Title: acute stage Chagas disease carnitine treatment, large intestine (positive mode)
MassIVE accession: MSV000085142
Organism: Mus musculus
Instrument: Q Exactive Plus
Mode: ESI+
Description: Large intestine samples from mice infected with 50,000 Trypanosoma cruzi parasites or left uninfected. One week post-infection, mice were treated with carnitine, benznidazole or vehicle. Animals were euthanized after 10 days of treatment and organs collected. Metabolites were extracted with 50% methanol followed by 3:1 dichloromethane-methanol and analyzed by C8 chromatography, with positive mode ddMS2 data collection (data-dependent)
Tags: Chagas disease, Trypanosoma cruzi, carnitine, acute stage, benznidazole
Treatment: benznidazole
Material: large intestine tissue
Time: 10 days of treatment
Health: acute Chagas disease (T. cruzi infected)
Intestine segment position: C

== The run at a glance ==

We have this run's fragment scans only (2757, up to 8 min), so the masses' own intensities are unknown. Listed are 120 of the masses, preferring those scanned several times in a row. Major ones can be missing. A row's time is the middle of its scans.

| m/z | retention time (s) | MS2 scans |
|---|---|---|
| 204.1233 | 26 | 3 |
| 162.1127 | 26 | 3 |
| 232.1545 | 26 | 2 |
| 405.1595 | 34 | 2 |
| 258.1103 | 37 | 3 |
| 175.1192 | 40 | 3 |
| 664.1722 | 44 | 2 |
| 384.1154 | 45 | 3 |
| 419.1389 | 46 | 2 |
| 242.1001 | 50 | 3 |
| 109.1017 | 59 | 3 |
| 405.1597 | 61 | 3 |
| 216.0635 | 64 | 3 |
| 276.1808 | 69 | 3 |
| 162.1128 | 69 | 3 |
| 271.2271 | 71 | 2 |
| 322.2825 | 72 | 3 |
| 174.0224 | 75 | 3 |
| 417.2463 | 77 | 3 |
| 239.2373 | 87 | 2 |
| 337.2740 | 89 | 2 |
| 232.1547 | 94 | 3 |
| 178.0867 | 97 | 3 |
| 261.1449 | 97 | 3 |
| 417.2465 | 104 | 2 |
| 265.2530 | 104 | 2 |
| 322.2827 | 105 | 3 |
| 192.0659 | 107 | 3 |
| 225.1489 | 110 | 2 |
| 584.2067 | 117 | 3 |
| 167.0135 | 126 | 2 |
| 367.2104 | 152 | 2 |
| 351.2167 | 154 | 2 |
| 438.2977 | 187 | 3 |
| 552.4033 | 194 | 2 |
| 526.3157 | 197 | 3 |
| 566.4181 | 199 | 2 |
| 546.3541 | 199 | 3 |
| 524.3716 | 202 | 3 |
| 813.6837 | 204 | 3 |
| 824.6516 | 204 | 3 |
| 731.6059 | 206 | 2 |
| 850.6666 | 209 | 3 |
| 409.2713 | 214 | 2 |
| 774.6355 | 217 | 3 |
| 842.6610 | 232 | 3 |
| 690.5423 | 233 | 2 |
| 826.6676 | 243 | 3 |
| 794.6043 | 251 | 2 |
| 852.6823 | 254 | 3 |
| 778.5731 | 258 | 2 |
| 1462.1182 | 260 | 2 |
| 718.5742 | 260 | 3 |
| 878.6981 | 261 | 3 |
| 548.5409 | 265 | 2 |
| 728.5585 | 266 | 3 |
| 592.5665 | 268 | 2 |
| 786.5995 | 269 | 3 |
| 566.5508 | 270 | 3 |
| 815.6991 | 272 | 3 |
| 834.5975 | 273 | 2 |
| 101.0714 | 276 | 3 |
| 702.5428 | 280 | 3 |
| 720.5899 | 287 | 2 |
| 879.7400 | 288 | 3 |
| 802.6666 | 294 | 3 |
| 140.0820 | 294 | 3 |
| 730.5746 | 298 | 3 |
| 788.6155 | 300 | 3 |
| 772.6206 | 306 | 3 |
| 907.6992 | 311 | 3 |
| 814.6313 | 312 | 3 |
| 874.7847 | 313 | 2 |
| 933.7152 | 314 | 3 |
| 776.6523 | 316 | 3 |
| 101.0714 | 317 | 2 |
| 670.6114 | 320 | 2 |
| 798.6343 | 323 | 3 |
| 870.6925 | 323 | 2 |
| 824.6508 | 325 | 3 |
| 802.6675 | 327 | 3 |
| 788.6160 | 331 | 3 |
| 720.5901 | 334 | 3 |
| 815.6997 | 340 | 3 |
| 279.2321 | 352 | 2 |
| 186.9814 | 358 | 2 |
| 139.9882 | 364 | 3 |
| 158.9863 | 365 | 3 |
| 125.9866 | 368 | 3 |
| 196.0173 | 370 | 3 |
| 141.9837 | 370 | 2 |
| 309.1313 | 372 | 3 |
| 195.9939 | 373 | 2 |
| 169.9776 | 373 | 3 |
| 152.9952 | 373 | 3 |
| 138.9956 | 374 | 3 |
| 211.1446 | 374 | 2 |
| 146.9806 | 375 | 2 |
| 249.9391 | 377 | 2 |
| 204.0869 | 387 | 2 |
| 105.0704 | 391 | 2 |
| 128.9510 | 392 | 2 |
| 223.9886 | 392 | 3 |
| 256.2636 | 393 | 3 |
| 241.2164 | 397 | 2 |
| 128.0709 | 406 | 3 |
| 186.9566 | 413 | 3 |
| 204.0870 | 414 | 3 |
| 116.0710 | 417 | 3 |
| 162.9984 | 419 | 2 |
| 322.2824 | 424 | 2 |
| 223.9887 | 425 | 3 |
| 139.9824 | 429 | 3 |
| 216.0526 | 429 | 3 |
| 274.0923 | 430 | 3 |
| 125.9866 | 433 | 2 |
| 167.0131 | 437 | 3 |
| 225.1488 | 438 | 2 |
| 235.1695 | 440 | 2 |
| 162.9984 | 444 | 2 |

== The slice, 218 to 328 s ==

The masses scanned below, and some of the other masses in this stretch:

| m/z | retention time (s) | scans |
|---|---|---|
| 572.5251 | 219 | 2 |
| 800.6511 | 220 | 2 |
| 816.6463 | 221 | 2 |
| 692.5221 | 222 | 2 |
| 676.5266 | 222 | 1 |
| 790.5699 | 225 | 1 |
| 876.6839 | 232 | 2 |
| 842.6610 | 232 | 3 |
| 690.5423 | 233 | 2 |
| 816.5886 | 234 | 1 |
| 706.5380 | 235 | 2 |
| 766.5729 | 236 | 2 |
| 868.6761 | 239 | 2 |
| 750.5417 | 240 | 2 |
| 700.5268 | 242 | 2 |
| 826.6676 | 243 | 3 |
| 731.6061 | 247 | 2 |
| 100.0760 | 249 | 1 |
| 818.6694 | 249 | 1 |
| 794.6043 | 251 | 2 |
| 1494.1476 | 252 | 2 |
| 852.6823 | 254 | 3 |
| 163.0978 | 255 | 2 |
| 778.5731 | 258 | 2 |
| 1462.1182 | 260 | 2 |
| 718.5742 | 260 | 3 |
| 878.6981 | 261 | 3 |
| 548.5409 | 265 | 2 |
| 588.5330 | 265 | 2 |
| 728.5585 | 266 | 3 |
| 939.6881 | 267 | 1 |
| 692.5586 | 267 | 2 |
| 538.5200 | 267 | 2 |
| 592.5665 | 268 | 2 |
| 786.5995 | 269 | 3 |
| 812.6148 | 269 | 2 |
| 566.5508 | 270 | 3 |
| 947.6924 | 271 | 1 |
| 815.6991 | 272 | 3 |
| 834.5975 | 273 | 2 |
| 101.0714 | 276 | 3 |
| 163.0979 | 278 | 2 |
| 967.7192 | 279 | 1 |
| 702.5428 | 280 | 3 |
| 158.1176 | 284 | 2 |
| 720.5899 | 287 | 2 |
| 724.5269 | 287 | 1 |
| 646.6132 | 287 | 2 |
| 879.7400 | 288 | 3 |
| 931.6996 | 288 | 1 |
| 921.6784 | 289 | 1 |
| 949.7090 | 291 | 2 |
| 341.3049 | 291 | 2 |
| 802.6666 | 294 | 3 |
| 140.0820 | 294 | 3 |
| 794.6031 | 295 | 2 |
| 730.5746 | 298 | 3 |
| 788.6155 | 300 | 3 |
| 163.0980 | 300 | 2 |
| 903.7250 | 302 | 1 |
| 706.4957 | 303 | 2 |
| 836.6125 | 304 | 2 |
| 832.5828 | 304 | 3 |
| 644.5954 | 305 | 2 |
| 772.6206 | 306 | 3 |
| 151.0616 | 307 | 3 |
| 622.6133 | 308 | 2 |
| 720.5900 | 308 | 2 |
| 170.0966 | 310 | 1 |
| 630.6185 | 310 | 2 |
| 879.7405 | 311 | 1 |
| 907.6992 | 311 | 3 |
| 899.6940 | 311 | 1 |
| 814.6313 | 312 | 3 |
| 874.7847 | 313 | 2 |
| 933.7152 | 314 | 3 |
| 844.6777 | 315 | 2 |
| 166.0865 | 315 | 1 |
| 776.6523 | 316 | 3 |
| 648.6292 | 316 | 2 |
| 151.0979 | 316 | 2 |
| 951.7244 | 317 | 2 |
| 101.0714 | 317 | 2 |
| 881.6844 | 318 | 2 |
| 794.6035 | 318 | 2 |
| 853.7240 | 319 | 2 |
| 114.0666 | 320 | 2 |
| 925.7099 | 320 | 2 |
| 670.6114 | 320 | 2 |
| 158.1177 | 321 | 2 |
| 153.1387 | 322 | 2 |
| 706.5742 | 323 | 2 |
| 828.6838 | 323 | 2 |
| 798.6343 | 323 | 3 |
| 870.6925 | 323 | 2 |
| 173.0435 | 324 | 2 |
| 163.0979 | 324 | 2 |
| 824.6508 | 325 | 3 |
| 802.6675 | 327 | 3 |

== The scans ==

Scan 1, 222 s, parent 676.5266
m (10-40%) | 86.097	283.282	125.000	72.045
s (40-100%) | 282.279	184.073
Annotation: ether phosphatidylcholine; PC O-29:1; C37H74NO7P; [M+H]+.
Fragment ions: 72.045 C3H6NO+ | 86.097 C5H12N+ | 125.000 C2H6O4P+ | 184.073 C5H15NO4P+ | 282.279 C18H36NO+

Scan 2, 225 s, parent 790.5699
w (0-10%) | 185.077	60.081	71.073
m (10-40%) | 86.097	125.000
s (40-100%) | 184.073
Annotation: Lipid PC O-38:7 (C46H80NO7P, [M+H]+); chains and positions are not fixed.
Fragment ions: 60.081 C3H10N+ | 86.097 C5H12N+ | 125.000 C2H6O4P+ | 184.073 C5H15NO4P+

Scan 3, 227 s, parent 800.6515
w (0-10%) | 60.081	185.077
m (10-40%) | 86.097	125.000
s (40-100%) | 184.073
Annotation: Lipid PC O-38:2 (C46H90NO7P, [M+H]+); chains and positions are not fixed.
Fragment ions: 60.081 C3H10N+ | 86.097 C5H12N+ | 125.000 C2H6O4P+ | 184.073 C5H15NO4P+

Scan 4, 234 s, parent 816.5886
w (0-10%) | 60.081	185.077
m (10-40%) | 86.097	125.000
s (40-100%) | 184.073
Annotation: ether phosphatidylcholine; PC O-40:8; C48H82NO7P; [M+H]+. Only the total of carbons and double bonds is known.
Fragment ions: 60.081 C3H10N+ | 86.097 C5H12N+ | 125.000 C2H6O4P+ | 184.073 C5H15NO4P+

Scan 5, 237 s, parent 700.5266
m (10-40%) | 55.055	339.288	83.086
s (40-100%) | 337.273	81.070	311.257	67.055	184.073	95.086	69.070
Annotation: Ion formula C37H76NNaO7P+; adduct and structure open. Another ion of the same compound would help confirm this.
Fragment ions: 55.055 C4H7+ | 67.055 C5H7+ | 69.070 C5H9+ | 81.070 C6H9+ | 83.086 C6H11+ | 95.086 C7H11+

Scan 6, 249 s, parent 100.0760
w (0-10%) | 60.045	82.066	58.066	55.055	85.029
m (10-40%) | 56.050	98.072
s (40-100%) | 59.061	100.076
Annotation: Ion formula C5H10NO+; adduct and structure open. Some main peaks are unassigned, so the spectrum may be mixed.

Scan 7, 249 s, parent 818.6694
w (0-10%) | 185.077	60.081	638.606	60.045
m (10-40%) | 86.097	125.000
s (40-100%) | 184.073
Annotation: By mass alone: 86.097 C5H12N+, 60.081 C3H10N+, 60.045 C2H6NO+. No confident formula. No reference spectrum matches.

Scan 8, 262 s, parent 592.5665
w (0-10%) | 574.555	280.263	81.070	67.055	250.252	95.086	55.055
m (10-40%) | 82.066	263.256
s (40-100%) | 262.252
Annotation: C38H74NO3+; most likely C38H73NO3 as [M+H]+. No structure assigned.
Fragment ions: 55.055 C4H7+ | 67.055 C5H7+ | 81.070 C6H9+ | 82.066 C5H8N+ | 95.086 C7H11+ | 250.252 C17H32N+ | 262.252 C18H32N+ | 280.263 C18H34NO+ | 574.555 C38H72NO2+ (H2O lost)

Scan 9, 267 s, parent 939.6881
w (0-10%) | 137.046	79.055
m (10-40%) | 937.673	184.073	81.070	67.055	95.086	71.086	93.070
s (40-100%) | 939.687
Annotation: By mass alone: 95.086 C7H11+, 93.070 C7H9+, 81.070 C6H9+, 79.055 C6H7+, 71.086 C5H11+, 67.055 C5H7+. No confident formula. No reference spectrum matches.

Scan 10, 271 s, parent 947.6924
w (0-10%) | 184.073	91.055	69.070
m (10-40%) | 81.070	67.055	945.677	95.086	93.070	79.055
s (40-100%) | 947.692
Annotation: By mass alone: 95.086 C7H11+, 93.070 C7H9+, 91.055 C7H7+, 81.070 C6H9+, 79.055 C6H7+, 69.070 C5H9+, 67.055 C5H7+. Possible markers: 91.055 (benzyl or tropylium). No confident formula. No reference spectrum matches.

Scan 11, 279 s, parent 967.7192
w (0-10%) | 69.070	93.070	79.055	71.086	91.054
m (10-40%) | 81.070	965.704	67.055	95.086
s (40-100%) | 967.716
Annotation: By mass alone: 95.086 C7H11+, 93.070 C7H9+, 91.054 C7H7+, 81.070 C6H9+, 79.055 C6H7+, 71.086 C5H11+, 69.070 C5H9+, 67.055 C5H7+. Possible markers: 91.054 (benzyl or tropylium). No confident formula. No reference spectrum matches.

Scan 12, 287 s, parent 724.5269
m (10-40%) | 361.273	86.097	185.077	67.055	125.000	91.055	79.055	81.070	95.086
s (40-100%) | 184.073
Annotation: Ion formula C39H76NNaO7P+; adduct and structure open. Another ion of the same compound would help confirm this.
Fragment ions: 67.055 C5H7+ | 79.055 C6H7+ | 81.070 C6H9+ | 86.097 C5H12N+ | 91.055 C7H7+ | 95.086 C7H11+

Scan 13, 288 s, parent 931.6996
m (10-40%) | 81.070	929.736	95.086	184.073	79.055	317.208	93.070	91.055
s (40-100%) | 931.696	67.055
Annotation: By mass alone: 95.086 C7H11+, 93.070 C7H9+, 91.055 C7H7+, 81.070 C6H9+, 79.055 C6H7+, 67.055 C5H7+. Possible markers: 91.055 (benzyl or tropylium). No confident formula. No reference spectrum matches.

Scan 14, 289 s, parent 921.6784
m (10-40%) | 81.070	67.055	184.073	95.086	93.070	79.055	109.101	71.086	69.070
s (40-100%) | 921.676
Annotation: By mass alone: 109.101 C8H13+, 95.086 C7H11+, 93.070 C7H9+, 81.070 C6H9+, 79.055 C6H7+, 71.086 C5H11+, 69.070 C5H9+, 67.055 C5H7+. No confident formula. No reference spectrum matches.

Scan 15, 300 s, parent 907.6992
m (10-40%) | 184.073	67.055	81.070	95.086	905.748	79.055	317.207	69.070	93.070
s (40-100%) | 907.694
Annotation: By mass alone: 95.086 C7H11+, 93.070 C7H9+, 81.070 C6H9+, 79.055 C6H7+, 69.070 C5H9+, 67.055 C5H7+. No confident formula. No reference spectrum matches.

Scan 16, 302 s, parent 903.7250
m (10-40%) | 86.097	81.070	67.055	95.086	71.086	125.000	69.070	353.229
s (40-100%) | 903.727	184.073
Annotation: By mass alone: 95.086 C7H11+, 86.097 C5H12N+, 81.070 C6H9+, 71.086 C5H11+, 69.070 C5H9+, 67.055 C5H7+. No confident formula. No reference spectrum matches.

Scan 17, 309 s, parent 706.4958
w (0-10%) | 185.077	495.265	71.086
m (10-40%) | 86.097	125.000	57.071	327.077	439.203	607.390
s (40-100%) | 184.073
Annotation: By mass alone: 86.097 C5H12N+, 71.086 C5H11+, 57.071 C4H9+. No confident formula. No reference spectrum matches.

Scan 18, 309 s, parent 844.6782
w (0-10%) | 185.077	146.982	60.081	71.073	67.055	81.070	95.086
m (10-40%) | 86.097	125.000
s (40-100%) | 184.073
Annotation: By mass alone: 86.097 C5H12N+, 60.081 C3H10N+. No confident formula. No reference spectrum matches.

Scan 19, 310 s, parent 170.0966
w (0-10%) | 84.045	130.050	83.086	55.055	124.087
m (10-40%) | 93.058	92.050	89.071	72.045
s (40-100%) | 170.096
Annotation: Ion formula C12H12N+; adduct and structure open.

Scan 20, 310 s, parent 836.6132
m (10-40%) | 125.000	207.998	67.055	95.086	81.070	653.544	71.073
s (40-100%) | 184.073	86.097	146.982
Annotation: Tentatively the lipid PC 40:6 (C48H84NO8P, [M+H]+). The selected precursor is its M+2 isotope peak.

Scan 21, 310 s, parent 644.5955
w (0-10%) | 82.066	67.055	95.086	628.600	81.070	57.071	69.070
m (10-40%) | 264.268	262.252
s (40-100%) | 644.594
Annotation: Tentatively the lipid Cer 40:1;O2 (C40H79NO3, [M+Na]+).
Fragment ions: 57.071 C4H9+ | 67.055 C5H7+ | 69.070 C5H9+ | 81.070 C6H9+ | 82.066 C5H8N+ | 95.086 C7H11+ | 644.594 C40H79NNaO3+ (precursor)

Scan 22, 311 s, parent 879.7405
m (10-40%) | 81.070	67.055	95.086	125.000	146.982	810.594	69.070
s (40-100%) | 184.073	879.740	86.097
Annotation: By mass alone: 95.086 C7H11+, 86.097 C5H12N+, 81.070 C6H9+, 69.070 C5H9+, 67.055 C5H7+. No confident formula. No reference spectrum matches.

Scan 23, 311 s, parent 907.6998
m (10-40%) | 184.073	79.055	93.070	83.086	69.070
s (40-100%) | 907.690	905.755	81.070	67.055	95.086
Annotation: By mass alone: 95.086 C7H11+, 93.070 C7H9+, 83.086 C6H11+, 81.070 C6H9+, 79.055 C6H7+, 69.070 C5H9+, 67.055 C5H7+. No confident formula. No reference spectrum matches.

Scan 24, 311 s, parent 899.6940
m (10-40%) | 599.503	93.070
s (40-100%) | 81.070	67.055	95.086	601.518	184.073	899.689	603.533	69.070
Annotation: By mass alone: 95.086 C7H11+, 93.070 C7H9+, 81.070 C6H9+, 69.070 C5H9+, 67.055 C5H7+. No confident formula. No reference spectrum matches.

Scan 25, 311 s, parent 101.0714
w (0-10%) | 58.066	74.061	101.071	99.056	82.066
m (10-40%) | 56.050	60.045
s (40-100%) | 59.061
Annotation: C4H9N2O+; most likely C4H8N2O as [M+H]+. No structure assigned.
Fragment ions: 56.050 C3H6N+ (CH3NO lost) | 58.066 C3H8N+ (HNCO lost) | 59.061 C2H7N2+ (C2H2O lost) | 60.045 C2H6NO+ (C2H3N lost) | 74.061 C3H8NO+ (HCN lost) | 101.071 C4H9N2O+ (precursor)

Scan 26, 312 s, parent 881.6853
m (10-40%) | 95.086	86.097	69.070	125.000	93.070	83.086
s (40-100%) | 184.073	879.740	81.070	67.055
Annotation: By mass alone: 95.086 C7H11+, 93.070 C7H9+, 86.097 C5H12N+, 83.086 C6H11+, 81.070 C6H9+, 69.070 C5H9+, 67.055 C5H7+. No confident formula. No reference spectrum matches.

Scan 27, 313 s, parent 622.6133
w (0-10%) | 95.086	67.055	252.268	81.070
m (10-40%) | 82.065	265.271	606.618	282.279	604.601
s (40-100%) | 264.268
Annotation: Comes out with scan 21, and the two masses fit one molecule, C40H79NO3, as [M+Na]+ there and [M+H]+ here. Lipid: Cer 18:1;O2/22:0 (C40H79NO3, [M+H]+).
Fragment ions: 67.055 C5H7+ | 81.070 C6H9+ | 82.065 C5H8N+ | 95.086 C7H11+ | 264.268 C18H34N+ | 282.279 C18H36NO+ | 604.601 C40H78NO2+ (H2O lost)

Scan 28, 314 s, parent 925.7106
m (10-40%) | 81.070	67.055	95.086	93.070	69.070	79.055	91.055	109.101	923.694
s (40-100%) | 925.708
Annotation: By mass alone: 109.101 C8H13+, 95.086 C7H11+, 93.070 C7H9+, 91.055 C7H7+, 81.070 C6H9+, 79.055 C6H7+, 69.070 C5H9+, 67.055 C5H7+. Possible markers: 91.055 (benzyl or tropylium). No confident formula. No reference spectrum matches.

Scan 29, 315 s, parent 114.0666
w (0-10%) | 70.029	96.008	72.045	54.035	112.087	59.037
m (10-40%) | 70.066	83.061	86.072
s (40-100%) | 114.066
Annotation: Ion formula C4H8N3O+; adduct and structure open.

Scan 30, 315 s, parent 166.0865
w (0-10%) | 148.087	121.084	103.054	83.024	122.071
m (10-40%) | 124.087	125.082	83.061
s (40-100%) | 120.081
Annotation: [M+H]+ of C9H11NO2, probably Phenylalanine, NC(Cc1ccccc1)C(=O)O.
Fragment ions: 103.054 C8H7+ (CH5NO2 lost) | 120.081 C8H10N+ phenylalanine immonium
Ranked candidates for C9H11NO2 [M+H]+: Phenylalanine, NC(Cc1ccccc1)C(=O)O, p=0.88 | not listed, p=0.12

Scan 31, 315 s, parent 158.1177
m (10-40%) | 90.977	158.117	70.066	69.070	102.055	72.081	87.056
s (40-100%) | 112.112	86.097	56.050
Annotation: C8H16NO2+; most likely C8H15NO2 as [M+H]+. No structure assigned.
Fragment ions: 56.050 C3H6N+ | 69.070 C5H9+ (C3H7NO2 lost) | 70.066 C4H8N+ (C4H8O2 lost) | 72.081 C4H10N+ (C4H6O2 lost) | 86.097 C5H12N+ (C3H4O2 lost) | 102.055 C4H8NO2+ (C4H8 lost) | 112.112 C7H14N+ (CH2O2 lost) | 158.117 C8H16NO2+ (precursor)
Ranked candidates for C8H15NO2 [M+H]+: 2-(ethenylamino)-4-methylpentanoic acid, C=CNC(CC(C)C)C(=O)O, p=0.13 | 2-methyl-4-(2-methylpropyl)-1,3-oxazolidin-5-one, CC(C)CC1NC(C)OC1=O, p=0.04 | not listed, p=0.83

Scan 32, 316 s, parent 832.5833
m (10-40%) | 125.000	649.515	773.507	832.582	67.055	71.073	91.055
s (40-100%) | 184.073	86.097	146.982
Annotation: Ion formula probably C46H84NNaO8P+. Likely class: Glycerophospholipids.
Fragment ions: 67.055 C5H7+ | 86.097 C5H12N+ | 91.055 C7H7+ | 146.982 C2H5NaO4P+ | 773.507 C43H75NaO8P+ (C3H9N lost) | 832.582 C46H84NNaO8P+ (precursor)

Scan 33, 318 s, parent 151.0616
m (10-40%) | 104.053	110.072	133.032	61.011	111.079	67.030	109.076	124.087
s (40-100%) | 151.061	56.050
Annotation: Ion formula probably C6H7N4O+.

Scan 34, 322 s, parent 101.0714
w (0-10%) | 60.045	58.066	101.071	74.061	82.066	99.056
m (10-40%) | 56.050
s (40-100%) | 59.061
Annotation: C4H9N2O+; most likely C4H8N2O as [M+H]+. No structure assigned.
Fragment ions: 56.050 C3H6N+ (CH3NO lost) | 58.066 C3H8N+ (HNCO lost) | 59.061 C2H7N2+ (C2H2O lost) | 60.045 C2H6NO+ (C2H3N lost) | 74.061 C3H8NO+ (HCN lost) | 101.071 C4H9N2O+ (precursor)

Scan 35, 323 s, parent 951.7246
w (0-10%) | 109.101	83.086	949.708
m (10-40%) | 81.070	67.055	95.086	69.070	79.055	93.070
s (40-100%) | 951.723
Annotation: Ion formula probably C57H100NaO9+.
Fragment ions: 67.055 C5H7+ | 69.070 C5H9+ | 79.055 C6H7+ | 81.070 C6H9+ | 83.086 C6H11+ | 93.070 C7H9+ | 95.086 C7H11+ | 109.101 C8H13+ | 951.723 C57H100NaO9+ (precursor)

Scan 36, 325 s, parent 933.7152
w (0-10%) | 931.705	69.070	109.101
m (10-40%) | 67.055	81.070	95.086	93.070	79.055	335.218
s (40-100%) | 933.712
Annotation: By mass alone: 109.101 C8H13+, 95.086 C7H11+, 93.070 C7H9+, 81.070 C6H9+, 79.055 C6H7+, 69.070 C5H9+, 67.055 C5H7+. No confident formula. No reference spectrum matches.

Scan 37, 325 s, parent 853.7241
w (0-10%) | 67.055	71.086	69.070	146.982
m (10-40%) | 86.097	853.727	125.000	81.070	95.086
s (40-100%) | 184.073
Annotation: By mass alone: 95.086 C7H11+, 86.097 C5H12N+, 81.070 C6H9+, 71.086 C5H11+, 69.070 C5H9+, 67.055 C5H7+. No confident formula. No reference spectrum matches.

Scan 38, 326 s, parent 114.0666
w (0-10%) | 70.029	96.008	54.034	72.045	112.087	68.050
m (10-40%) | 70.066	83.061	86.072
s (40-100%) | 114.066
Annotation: Ion formula C4H8N3O+; adduct and structure open.

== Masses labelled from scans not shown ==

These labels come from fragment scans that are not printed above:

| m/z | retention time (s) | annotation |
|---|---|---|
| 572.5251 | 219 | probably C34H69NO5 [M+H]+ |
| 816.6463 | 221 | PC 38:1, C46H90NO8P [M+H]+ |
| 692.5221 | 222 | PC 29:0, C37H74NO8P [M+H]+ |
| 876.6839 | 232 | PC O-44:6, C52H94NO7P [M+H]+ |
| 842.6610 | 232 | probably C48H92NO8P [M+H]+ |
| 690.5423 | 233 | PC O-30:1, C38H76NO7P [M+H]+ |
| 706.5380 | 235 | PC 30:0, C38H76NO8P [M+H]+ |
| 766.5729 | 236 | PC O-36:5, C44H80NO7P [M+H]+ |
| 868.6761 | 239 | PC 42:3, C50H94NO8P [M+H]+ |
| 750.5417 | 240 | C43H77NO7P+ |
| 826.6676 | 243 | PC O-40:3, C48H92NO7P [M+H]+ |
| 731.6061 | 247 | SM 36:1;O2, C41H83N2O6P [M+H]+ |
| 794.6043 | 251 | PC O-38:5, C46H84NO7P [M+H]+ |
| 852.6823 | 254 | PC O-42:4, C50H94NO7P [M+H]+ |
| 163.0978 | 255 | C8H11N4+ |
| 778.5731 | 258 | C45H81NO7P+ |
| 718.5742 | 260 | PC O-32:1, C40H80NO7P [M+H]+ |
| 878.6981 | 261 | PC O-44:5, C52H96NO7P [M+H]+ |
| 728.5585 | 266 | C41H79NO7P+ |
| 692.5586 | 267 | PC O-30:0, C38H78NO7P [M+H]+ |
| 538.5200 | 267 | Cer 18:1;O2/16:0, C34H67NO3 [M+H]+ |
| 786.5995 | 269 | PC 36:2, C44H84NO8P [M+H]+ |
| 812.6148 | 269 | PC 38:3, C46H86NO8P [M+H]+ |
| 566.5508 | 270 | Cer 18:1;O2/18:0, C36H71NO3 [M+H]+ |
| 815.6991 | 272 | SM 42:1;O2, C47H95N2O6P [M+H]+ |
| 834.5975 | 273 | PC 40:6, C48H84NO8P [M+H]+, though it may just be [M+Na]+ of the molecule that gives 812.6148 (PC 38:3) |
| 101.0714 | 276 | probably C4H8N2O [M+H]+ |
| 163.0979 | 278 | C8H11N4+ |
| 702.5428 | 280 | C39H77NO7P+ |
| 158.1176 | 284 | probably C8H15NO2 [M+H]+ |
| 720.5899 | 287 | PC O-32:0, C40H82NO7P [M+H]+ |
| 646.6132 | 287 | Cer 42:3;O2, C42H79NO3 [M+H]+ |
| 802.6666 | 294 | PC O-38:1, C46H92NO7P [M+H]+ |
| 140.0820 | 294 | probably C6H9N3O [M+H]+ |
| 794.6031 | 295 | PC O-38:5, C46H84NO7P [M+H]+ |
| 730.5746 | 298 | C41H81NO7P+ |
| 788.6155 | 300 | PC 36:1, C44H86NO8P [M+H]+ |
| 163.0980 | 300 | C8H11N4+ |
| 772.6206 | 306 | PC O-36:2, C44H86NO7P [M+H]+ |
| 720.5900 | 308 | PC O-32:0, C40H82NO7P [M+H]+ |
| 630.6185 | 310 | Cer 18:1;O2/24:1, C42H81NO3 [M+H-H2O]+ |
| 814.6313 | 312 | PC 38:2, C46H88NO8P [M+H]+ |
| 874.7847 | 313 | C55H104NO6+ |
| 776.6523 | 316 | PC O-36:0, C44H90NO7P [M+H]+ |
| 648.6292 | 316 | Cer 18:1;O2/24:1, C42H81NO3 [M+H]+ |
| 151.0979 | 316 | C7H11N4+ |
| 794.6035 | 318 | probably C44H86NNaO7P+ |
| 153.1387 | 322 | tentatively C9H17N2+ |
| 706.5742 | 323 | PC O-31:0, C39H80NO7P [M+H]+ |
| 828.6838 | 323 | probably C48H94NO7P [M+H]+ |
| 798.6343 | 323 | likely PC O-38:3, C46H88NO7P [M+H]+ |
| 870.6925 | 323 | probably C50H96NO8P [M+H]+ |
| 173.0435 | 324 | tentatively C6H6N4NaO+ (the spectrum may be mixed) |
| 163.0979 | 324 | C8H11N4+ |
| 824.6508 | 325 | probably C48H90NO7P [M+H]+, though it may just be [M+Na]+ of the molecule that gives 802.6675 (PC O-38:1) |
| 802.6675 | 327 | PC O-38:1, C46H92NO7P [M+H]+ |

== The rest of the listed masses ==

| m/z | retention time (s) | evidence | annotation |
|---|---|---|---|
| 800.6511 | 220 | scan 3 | PC O-38:2, C46H90NO7P [M+H]+ |
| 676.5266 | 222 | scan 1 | PC O-29:1, C37H74NO7P [M+H]+ |
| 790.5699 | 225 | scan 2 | PC O-38:7, C46H80NO7P [M+H]+ |
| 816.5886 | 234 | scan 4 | PC O-40:8, C48H82NO7P [M+H]+ |
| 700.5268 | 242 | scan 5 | probably C37H76NNaO7P+ |
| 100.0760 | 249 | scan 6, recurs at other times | probably C5H10NO+ (the spectrum may be mixed) (perhaps background, or a peak's tail) |
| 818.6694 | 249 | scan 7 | not assigned |
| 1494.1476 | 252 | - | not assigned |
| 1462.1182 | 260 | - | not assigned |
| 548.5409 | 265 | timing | probably [M+H-H2O]+ of the molecule that gives 566.5508 (Cer 18:1;O2/18:0) |
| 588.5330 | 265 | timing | probably [M+Na]+ of the molecule that gives 566.5508 (Cer 18:1;O2/18:0) |
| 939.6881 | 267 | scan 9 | not assigned |
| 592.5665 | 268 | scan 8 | probably C38H73NO3 [M+H]+ |
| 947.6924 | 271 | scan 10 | not assigned |
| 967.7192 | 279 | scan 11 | not assigned |
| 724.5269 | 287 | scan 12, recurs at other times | probably C39H76NNaO7P+ (perhaps background, or a peak's tail) |
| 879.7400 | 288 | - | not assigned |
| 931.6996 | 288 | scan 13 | not assigned |
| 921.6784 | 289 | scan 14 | not assigned |
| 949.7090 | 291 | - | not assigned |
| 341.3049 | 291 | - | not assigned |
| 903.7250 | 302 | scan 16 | not assigned |
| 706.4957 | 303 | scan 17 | not assigned |
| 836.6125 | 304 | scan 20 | perhaps an isotope peak of C48H85NO8P+ |
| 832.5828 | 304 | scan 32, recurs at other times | tentatively C46H84NNaO8P+ (perhaps background, or a peak's tail) |
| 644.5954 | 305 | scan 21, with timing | probably [M+Na]+ of the molecule that gives 622.6133 (Cer 18:1;O2/22:0) |
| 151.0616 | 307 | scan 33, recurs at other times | tentatively C6H7N4O+ (perhaps background, or a peak's tail) |
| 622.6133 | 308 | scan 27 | Cer 18:1;O2/22:0, C40H79NO3 [M+H]+ |
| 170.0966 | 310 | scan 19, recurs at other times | probably C12H12N+ (perhaps background, or a peak's tail) |
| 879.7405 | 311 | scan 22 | not assigned |
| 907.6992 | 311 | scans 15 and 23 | not assigned |
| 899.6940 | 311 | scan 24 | not assigned |
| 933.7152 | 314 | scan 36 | not assigned |
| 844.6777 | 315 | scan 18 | not assigned |
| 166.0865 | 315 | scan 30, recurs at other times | likely Phenylalanine, C9H11NO2 [M+H]+ (perhaps background, or a peak's tail) |
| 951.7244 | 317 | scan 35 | tentatively C57H100NaO9+ |
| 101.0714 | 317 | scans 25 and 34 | probably C4H8N2O [M+H]+ |
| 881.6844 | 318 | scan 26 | not assigned |
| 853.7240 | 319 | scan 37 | not assigned |
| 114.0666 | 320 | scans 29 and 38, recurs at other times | probably C4H8N3O+ (perhaps background, or a peak's tail) |
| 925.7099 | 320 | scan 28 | not assigned |
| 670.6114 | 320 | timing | probably [M+Na]+ of the molecule that gives 648.6292 (Cer 18:1;O2/24:1) |
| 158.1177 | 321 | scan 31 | probably C8H15NO2 [M+H]+ |

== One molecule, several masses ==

- At 270 s, 3 masses probably come from one molecule, Cer 18:1;O2/18:0 (C36H71NO3): 566.5508 [M+H]+, 588.5330 [M+Na]+ and 548.5409 [M+H-H2O]+.
- At 308 s, 2 masses probably come from one molecule, Cer 18:1;O2/22:0 (C40H79NO3): 622.6133 [M+H]+ and 644.5954 [M+Na]+.
- At 316 s, 2 masses probably come from one molecule, Cer 18:1;O2/24:1 (C42H81NO3): 648.6292 [M+H]+ and 670.6114 [M+Na]+.